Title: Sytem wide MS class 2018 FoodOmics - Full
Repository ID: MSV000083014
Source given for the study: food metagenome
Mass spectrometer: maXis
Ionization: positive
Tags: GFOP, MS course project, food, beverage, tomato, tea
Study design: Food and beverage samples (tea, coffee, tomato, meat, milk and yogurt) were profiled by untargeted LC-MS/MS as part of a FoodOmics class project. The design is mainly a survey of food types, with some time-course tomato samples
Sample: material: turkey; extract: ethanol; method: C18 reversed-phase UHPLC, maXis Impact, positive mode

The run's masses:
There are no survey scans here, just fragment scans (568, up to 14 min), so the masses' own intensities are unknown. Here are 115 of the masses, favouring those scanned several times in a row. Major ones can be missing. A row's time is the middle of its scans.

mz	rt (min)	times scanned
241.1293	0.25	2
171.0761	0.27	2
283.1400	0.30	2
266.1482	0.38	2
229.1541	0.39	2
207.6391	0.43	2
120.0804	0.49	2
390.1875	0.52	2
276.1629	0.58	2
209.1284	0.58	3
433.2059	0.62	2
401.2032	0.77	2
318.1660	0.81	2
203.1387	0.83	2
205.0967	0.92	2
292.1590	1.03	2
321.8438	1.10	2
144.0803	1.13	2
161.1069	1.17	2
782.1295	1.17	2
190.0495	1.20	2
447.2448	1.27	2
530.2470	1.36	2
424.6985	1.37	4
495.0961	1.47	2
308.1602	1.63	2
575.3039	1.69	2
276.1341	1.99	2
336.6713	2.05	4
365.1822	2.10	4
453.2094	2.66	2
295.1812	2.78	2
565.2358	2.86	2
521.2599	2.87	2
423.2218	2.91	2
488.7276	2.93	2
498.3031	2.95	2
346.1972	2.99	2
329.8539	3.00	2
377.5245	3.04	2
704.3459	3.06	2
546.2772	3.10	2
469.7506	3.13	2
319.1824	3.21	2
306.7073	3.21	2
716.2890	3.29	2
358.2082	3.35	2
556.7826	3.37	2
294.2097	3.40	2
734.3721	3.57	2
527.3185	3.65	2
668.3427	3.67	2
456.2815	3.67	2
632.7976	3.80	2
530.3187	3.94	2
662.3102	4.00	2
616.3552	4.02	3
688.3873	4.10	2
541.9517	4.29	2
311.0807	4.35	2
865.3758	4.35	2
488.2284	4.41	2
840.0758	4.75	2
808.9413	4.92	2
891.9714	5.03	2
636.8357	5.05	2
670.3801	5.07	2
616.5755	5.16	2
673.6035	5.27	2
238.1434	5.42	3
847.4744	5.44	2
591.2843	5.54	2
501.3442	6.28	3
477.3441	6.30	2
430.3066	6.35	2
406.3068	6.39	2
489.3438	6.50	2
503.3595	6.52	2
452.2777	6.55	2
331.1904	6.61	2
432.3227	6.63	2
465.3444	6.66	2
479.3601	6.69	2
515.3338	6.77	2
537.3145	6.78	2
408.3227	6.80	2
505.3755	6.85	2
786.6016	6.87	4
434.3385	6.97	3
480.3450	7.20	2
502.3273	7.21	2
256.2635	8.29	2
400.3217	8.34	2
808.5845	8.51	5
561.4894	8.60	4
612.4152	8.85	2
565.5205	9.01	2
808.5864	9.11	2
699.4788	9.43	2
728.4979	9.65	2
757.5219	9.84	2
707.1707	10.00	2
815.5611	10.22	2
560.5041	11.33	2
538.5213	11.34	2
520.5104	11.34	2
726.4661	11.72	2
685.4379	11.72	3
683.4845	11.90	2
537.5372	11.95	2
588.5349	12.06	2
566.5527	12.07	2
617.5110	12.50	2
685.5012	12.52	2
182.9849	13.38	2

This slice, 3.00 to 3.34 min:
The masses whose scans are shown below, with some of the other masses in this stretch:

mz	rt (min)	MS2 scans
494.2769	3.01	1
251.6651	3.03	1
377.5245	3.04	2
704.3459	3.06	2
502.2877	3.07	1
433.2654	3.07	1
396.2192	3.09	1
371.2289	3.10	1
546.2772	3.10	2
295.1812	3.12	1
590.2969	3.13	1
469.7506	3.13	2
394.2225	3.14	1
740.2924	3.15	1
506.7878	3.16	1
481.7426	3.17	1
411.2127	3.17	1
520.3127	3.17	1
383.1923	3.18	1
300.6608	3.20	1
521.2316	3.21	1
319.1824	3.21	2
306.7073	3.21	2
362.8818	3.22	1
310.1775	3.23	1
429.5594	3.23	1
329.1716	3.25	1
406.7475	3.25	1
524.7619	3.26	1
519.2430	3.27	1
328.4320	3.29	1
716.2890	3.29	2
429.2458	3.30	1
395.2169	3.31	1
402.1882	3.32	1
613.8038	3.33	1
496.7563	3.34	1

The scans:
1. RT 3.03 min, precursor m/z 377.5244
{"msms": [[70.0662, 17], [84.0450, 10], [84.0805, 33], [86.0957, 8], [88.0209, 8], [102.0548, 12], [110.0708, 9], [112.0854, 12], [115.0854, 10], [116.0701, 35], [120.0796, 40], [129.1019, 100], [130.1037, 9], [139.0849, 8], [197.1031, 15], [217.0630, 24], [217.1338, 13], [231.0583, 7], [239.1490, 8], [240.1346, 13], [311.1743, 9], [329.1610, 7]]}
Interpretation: Small ions: 116.0701 C5H10NO2+, 115.0854 C5H11N2O+, 102.0548 C4H8NO2+, 86.0957 C5H12N+, 84.0805 C5H10N+, 84.0450 C4H6NO+, 70.0662 C4H8N+. Often a marker: 84.0805 (lysine or pipecolate immonium), 70.0662 (proline immonium); isomers are possible. No formula scored well. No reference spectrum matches.

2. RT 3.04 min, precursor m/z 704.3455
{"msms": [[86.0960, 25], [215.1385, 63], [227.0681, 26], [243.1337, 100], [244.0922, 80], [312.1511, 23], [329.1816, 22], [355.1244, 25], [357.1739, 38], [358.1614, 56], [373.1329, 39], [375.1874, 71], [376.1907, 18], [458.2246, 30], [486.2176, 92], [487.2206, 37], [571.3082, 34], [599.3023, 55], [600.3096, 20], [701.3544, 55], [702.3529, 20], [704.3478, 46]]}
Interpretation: C29H50N7O13+; most likely C29H49N7O13 as [M+H]+. No structure assigned. Class: Carboxylic acids and derivatives.
Fragment ions:
- m/z 704.3478 C29H50N7O13+ precursor
- m/z 599.3023 C26H43N6O10+
- m/z 215.1385 C10H19N2O3+
- m/z 86.0960 C5H12N+

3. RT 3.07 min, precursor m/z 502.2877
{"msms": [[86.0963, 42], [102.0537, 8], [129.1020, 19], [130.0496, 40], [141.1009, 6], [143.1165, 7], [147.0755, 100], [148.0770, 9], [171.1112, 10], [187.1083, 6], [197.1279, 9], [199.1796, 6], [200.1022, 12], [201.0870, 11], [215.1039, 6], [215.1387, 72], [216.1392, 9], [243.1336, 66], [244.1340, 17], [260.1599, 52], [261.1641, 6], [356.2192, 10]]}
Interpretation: The ion is C22H40N5O8+.
Fragment ions:
- m/z 356.2192 C17H30N3O5+
- m/z 260.1599 C11H22N3O4+
- m/z 243.1336 C11H19N2O4+
- m/z 215.1387 C10H19N2O3+
- m/z 215.1039 C9H15N2O4+
- m/z 201.0870 C8H13N2O4+
- m/z 200.1022 C8H14N3O3+
- m/z 199.1796 C11H23N2O+
- m/z 197.1279 C10H17N2O2+
- m/z 187.1083 C8H15N2O3+
- m/z 147.0755 C5H11N2O3+
- m/z 130.0496 C5H8NO3+
- m/z 102.0537 C4H8NO2+
- m/z 86.0963 C5H12N+

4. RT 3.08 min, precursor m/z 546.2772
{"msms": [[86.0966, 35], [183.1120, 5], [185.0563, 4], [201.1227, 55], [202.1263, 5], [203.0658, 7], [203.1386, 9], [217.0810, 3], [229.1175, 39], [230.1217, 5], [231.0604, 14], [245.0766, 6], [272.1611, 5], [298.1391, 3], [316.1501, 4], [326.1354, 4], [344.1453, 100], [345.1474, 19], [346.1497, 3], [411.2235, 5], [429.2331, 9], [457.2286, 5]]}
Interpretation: C23H40N5O10+; most likely C23H39N5O10 as [M+H]+. No structure assigned.
Fragment ions:
- m/z 457.2286 C20H33N4O8+ (loss of C3H7NO2)
- m/z 429.2331 C19H33N4O7+
- m/z 344.1453 C14H22N3O7+
- m/z 245.0766 C9H13N2O6+
- m/z 231.0604 C8H11N2O6+
- m/z 229.1175 C10H17N2O4+
- m/z 203.1386 C9H19N2O3+
- m/z 203.0658 C7H11N2O5+
- m/z 201.1227 C9H17N2O3+
- m/z 183.1120 C9H15N2O2+
- m/z 86.0966 C5H12N+

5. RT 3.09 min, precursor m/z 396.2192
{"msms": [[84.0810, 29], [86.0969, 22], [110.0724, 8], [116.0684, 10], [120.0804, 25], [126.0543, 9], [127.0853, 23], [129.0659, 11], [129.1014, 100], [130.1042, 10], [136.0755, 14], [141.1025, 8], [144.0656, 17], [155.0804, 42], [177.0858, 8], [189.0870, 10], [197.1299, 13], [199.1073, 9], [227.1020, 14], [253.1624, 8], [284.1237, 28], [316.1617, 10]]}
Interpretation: Small ions: 144.0656 C6H10NO3+, 120.0804 C8H10N+, 86.0969 C5H12N+, 84.0810 C5H10N+. Often a marker: 120.0804 (phenylalanine immonium), 86.0969 (leucine or isoleucine immonium), 84.0810 (lysine or pipecolate immonium); isomers are possible. No formula scored well. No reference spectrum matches.

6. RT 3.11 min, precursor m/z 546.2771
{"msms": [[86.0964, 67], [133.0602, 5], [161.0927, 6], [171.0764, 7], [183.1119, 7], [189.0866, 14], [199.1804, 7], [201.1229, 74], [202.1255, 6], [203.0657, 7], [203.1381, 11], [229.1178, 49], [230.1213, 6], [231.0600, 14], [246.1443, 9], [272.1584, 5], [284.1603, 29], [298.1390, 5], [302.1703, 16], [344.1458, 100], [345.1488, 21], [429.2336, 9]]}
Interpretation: C23H40N5O10+; most likely C23H39N5O10 as [M+H]+. No structure assigned.
Fragment ions:
- m/z 429.2336 C19H33N4O7+
- m/z 344.1458 C14H22N3O7+
- m/z 302.1703 C13H24N3O5+
- m/z 298.1390 C13H20N3O5+
- m/z 284.1603 C13H22N3O4+
- m/z 272.1584 C12H22N3O4+
- m/z 246.1443 C10H20N3O4+
- m/z 231.0600 C8H11N2O6+
- m/z 229.1178 C10H17N2O4+
- m/z 203.1381 C9H19N2O3+
- m/z 203.0657 C7H11N2O5+
- m/z 201.1229 C9H17N2O3+
- m/z 199.1804 C11H23N2O+
- m/z 189.0866 C7H13N2O4+
- m/z 183.1119 C9H15N2O2+
- m/z 171.0764 C7H11N2O3+
- m/z 161.0927 C6H13N2O3+
- m/z 133.0602 C4H9N2O3+
- m/z 86.0964 C5H12N+

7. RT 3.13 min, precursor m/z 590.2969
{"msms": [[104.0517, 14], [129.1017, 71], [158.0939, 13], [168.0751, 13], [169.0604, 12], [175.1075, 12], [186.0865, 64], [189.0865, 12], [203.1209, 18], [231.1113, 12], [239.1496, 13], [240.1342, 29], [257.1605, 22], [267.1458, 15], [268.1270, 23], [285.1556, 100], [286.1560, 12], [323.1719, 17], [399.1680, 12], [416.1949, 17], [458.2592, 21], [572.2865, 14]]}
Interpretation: Best ion formula, uncertain: C32H40N5O6+. Another ion of the same compound would help confirm this.
Fragment ions:
- m/z 572.2865 C32H38N5O5+ (loss of H2O)
- m/z 285.1556 C12H21N4O4+
- m/z 268.1270 C12H18N3O4+
- m/z 257.1605 C11H21N4O3+
- m/z 240.1342 C11H18N3O3+
- m/z 231.1113 C13H15N2O2+
- m/z 189.0865 C7H13N2O4+
- m/z 186.0865 C7H12N3O3+
- m/z 175.1075 C7H15N2O3+
- m/z 169.0604 C7H9N2O3+
- m/z 168.0751 C7H10N3O2+

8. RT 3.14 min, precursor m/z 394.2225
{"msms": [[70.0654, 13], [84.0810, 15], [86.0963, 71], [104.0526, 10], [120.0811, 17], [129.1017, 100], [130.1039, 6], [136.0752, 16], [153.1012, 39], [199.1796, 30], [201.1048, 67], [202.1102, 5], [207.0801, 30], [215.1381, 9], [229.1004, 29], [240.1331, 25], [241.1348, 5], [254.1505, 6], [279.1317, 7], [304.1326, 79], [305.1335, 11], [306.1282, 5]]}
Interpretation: Small ions: 120.0811 C8H10N+, 86.0963 C5H12N+, 84.0810 C5H10N+, 70.0654 C4H8N+. Often a marker: 120.0811 (phenylalanine immonium), 86.0963 (leucine or isoleucine immonium), 84.0810 (lysine or pipecolate immonium); isomers are possible. No formula scored well. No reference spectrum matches.

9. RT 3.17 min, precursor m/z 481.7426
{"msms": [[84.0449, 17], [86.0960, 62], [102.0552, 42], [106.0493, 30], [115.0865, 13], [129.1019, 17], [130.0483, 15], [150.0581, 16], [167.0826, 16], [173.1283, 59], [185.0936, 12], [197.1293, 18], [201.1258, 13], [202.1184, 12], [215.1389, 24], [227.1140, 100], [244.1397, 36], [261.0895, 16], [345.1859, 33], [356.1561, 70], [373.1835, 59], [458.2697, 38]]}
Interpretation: Small ions: 115.0865 C5H11N2O+, 106.0493 C3H8NO3+, 102.0552 C4H8NO2+, 86.0960 C5H12N+, 84.0449 C4H6NO+. Often a marker: 86.0960 (leucine or isoleucine immonium), 84.0449 (glutamate or glutamine fragment); isomers are possible. No formula scored well. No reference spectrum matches.

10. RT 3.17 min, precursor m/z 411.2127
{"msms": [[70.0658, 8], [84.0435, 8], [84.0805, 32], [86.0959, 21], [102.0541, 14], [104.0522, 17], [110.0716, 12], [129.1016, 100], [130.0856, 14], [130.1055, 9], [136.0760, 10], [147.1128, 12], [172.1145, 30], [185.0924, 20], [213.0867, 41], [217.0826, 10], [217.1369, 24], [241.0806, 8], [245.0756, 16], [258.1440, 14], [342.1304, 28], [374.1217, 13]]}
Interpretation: Small ions: 102.0541 C4H8NO2+, 86.0959 C5H12N+, 84.0805 C5H10N+, 70.0658 C4H8N+. Often a marker: 86.0959 (leucine or isoleucine immonium), 84.0805 (lysine or pipecolate immonium); isomers are possible. No formula scored well. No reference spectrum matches.

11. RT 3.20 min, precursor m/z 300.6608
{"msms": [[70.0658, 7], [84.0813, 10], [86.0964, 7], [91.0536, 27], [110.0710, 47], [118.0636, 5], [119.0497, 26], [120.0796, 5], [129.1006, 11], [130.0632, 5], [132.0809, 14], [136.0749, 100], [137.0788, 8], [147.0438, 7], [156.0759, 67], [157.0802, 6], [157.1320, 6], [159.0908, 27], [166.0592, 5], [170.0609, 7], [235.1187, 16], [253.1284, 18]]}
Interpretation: Small ions: 86.0964 C5H12N+, 84.0813 C5H10N+, 70.0658 C4H8N+. No formula scored well. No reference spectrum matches.

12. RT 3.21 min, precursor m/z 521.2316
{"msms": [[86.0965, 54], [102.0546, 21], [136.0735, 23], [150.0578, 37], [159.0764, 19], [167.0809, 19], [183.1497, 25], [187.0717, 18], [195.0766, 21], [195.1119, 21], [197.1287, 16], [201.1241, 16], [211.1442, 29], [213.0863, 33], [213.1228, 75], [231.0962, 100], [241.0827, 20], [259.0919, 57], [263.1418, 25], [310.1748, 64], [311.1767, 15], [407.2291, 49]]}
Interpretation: C21H37N4O9S+; most likely C21H36N4O9S as [M+H]+. No structure assigned.
Ranked candidates for C21H36N4O9S [M+H]+:
- CSCCC(NC(=O)C(CC(C)C)NC(=O)C(CCC(=O)O)NC(=O)C(N)CCC(=O)O)C(=O)O (in silico) (0.10)
- CCC(C)C(NC(=O)C(CCC(=O)O)NC(=O)C(N)CCC(=O)O)C(=O)NC(CCSC)C(=O)O (in silico) (0.04)
- none of these (0.86)
Fragment ions:
- m/z 310.1748 C15H24N3O4+
- m/z 259.0919 C10H15N2O6+
- m/z 213.1228 C10H17N2O3+
- m/z 213.0863 C9H13N2O4+
- m/z 211.1442 C11H19N2O2+
- m/z 201.1241 C9H17N2O3+
- m/z 197.1287 C10H17N2O2+
- m/z 195.1119 C10H15N2O2+
- m/z 195.0766 C9H11N2O3+
- m/z 187.0717 C7H11N2O4+
- m/z 183.1497 C10H19N2O+
- m/z 167.0809 C8H11N2O2+
- m/z 159.0764 C6H11N2O3+
- m/z 150.0578 C5H12NO2S+
- m/z 102.0546 C4H8NO2+
- m/z 86.0965 C5H12N+

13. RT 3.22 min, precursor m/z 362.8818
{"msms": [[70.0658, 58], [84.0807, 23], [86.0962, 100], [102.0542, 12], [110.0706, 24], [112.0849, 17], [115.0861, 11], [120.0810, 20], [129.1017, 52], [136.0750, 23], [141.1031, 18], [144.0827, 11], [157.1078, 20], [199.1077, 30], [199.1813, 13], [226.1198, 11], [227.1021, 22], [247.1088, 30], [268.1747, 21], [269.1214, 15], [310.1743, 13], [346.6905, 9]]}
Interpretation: Small ions: 141.1031 C7H13N2O+, 120.0810 C8H10N+, 115.0861 C5H11N2O+, 102.0542 C4H8NO2+, 86.0962 C5H12N+, 84.0807 C5H10N+, 70.0658 C4H8N+. Often a marker: 120.0810 (phenylalanine immonium), 86.0962 (leucine or isoleucine immonium), 84.0807 (lysine or pipecolate immonium); isomers are possible. No formula scored well. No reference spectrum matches.

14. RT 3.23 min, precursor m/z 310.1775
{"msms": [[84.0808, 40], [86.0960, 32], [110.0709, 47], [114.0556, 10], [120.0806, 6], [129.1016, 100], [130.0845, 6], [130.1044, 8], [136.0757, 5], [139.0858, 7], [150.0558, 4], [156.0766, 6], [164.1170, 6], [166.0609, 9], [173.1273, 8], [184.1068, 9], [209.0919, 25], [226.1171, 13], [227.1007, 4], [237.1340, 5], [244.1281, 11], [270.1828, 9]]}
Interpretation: Small ions: 120.0806 C8H10N+, 114.0556 C5H8NO2+, 86.0960 C5H12N+, 84.0808 C5H10N+. Often a marker: 86.0960 (leucine or isoleucine immonium), 84.0808 (lysine or pipecolate immonium); isomers are possible. Tentative formulas, best first: C15H24N3O4+ 0.19. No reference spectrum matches.

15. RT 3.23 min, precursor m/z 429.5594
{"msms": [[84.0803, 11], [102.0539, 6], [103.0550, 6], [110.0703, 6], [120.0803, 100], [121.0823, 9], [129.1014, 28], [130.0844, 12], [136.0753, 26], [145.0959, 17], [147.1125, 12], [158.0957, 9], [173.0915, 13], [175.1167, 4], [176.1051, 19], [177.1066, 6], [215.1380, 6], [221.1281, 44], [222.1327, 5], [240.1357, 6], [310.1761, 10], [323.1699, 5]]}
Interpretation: Small ions: 145.0959 C6H13N2O2+, 120.0803 C8H10N+, 103.0550 C8H7+, 102.0539 C4H8NO2+, 84.0803 C5H10N+. Often a marker: 120.0803 (phenylalanine immonium); isomers are possible. No formula scored well. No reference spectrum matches.

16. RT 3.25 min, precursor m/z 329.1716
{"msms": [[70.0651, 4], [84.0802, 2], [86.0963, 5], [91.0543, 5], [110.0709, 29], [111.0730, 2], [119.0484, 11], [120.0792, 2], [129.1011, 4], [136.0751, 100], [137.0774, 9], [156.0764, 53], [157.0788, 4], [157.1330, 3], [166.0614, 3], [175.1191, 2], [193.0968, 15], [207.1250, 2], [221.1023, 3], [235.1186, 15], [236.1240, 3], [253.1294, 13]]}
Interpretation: Small ions: 91.0543 C7H7+, 86.0963 C5H12N+. No formula scored well. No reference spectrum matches.

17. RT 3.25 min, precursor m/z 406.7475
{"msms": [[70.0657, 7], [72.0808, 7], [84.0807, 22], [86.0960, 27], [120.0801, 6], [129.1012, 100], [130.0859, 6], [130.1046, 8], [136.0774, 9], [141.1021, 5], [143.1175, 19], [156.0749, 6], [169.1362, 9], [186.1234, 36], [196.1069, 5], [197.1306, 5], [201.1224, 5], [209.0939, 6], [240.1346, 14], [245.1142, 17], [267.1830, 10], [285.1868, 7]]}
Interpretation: Small ions: 86.0960 C5H12N+, 84.0807 C5H10N+, 72.0808 C4H10N+, 70.0657 C4H8N+. Often a marker: 86.0960 (leucine or isoleucine immonium), 84.0807 (lysine or pipecolate immonium); isomers are possible. No formula scored well. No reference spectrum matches.

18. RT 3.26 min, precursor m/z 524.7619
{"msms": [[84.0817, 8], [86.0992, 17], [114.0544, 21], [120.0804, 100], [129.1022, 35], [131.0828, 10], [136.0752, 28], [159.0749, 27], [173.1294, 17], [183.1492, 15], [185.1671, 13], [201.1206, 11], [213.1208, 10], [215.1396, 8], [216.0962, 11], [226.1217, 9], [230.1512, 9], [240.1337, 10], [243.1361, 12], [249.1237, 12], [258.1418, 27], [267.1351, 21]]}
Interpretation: Small ions: 120.0804 C8H10N+, 84.0817 C5H10N+. Often a marker: 120.0804 (phenylalanine immonium); isomers are possible. No formula scored well. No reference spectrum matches.

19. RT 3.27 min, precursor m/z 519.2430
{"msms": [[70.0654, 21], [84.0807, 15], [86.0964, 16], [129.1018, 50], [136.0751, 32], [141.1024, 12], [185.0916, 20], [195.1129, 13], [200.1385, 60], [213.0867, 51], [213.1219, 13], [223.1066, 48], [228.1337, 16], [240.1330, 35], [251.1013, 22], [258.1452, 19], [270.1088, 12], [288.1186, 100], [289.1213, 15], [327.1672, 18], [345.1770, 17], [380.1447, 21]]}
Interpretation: Best ion formula, uncertain: C20H35N6O10+. The call may need more than this one scan.
Fragment ions:
- m/z 380.1447 C17H22N3O7+
- m/z 288.1186 C11H18N3O6+
- m/z 270.1088 C11H16N3O5+
- m/z 258.1452 C11H20N3O4+
- m/z 240.1330 C11H18N3O3+
- m/z 228.1337 C10H18N3O3+
- m/z 223.1066 C11H15N2O3+
- m/z 213.1219 C10H17N2O3+
- m/z 200.1385 C9H18N3O2+
- m/z 195.1129 C10H15N2O2+
- m/z 185.0916 C8H13N2O3+
- m/z 141.1024 C7H13N2O+
- m/z 136.0751 C8H10NO+
- m/z 86.0964 C5H12N+
- m/z 84.0807 C5H10N+
- m/z 70.0654 C4H8N+

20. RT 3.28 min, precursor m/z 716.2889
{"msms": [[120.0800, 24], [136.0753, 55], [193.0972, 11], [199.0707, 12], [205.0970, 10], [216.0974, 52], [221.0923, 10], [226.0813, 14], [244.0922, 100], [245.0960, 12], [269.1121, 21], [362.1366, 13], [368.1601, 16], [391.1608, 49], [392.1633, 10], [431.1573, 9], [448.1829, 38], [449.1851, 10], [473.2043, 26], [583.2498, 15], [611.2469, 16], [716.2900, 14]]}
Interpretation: C32H42N7O12+; most likely C32H41N7O12 as [M+H]+. No structure assigned.
Ranked candidates for C32H41N7O12 [M+H]+:
- NC(=O)CC(N)C(=O)NC(CCC(=O)O)C(=O)NC(Cc1ccccc1)C(=O)NCC(=O)NC(Cc1ccc(O)cc1)C(=O)NC(CO)C(=O)O (in silico) (0.20)
- none of these (0.80)
Fragment ions:
- m/z 716.2900 C32H42N7O12+ precursor
- m/z 611.2469 C29H35N6O9+
- m/z 221.0923 C11H13N2O3+
- m/z 205.0970 C11H13N2O2+
- m/z 193.0972 C10H13N2O2+
- m/z 136.0753 C8H10NO+
- m/z 120.0800 C8H10N+

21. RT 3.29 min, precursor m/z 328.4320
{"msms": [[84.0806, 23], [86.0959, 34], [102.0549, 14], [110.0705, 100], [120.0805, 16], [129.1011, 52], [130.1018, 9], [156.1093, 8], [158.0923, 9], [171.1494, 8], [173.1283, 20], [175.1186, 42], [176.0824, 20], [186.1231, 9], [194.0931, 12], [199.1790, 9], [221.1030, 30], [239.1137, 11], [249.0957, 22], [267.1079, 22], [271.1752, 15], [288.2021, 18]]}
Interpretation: Small ions: 120.0805 C8H10N+, 102.0549 C4H8NO2+, 86.0959 C5H12N+, 84.0806 C5H10N+. Often a marker: 120.0805 (phenylalanine immonium), 86.0959 (leucine or isoleucine immonium), 84.0806 (lysine or pipecolate immonium); isomers are possible. No formula scored well. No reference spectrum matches.

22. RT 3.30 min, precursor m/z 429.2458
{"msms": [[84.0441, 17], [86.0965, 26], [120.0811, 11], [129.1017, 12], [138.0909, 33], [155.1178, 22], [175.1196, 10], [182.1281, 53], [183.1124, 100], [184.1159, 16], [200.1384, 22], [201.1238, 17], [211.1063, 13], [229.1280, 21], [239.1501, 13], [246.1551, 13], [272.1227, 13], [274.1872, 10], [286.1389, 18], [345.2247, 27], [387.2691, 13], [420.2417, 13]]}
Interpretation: Small ions: 120.0811 C8H10N+, 86.0965 C5H12N+, 84.0441 C4H6NO+. Often a marker: 86.0965 (leucine or isoleucine immonium), 84.0441 (glutamate or glutamine fragment); isomers are possible. No formula scored well. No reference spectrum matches.

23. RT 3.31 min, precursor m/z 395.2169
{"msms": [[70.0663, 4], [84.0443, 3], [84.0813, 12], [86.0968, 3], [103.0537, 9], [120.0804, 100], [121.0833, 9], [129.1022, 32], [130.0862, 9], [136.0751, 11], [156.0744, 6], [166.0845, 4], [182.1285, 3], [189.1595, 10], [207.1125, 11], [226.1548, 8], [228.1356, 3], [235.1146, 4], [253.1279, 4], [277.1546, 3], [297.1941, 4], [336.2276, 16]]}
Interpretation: Small ions: 120.0804 C8H10N+, 103.0537 C8H7+, 84.0813 C5H10N+. Often a marker: 120.0804 (phenylalanine immonium); isomers are possible. No formula scored well. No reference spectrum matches.

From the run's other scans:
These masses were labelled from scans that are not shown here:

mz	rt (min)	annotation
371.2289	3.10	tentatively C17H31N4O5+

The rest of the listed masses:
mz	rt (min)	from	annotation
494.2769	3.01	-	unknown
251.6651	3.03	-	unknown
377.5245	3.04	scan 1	unknown
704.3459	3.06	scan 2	probably C29H49N7O13 [M+H]+
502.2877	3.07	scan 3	C22H40N5O8+
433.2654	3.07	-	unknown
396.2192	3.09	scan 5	unknown
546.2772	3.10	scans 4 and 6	probably C23H39N5O10 [M+H]+
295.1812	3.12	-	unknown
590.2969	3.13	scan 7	tentatively C32H40N5O6+
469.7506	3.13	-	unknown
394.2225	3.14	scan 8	unknown
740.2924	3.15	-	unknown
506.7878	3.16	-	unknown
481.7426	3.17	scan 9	unknown
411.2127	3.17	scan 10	unknown
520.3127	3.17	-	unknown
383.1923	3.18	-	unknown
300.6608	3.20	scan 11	unknown
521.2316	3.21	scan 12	probably C21H36N4O9S [M+H]+
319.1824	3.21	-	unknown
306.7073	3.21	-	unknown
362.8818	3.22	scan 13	unknown
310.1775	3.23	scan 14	unknown
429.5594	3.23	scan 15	unknown
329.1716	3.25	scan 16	unknown
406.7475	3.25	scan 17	unknown
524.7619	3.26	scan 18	unknown
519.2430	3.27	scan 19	tentatively C20H35N6O10+
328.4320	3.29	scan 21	unknown
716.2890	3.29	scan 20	probably C32H41N7O12 [M+H]+
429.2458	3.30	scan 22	unknown
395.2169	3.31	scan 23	unknown
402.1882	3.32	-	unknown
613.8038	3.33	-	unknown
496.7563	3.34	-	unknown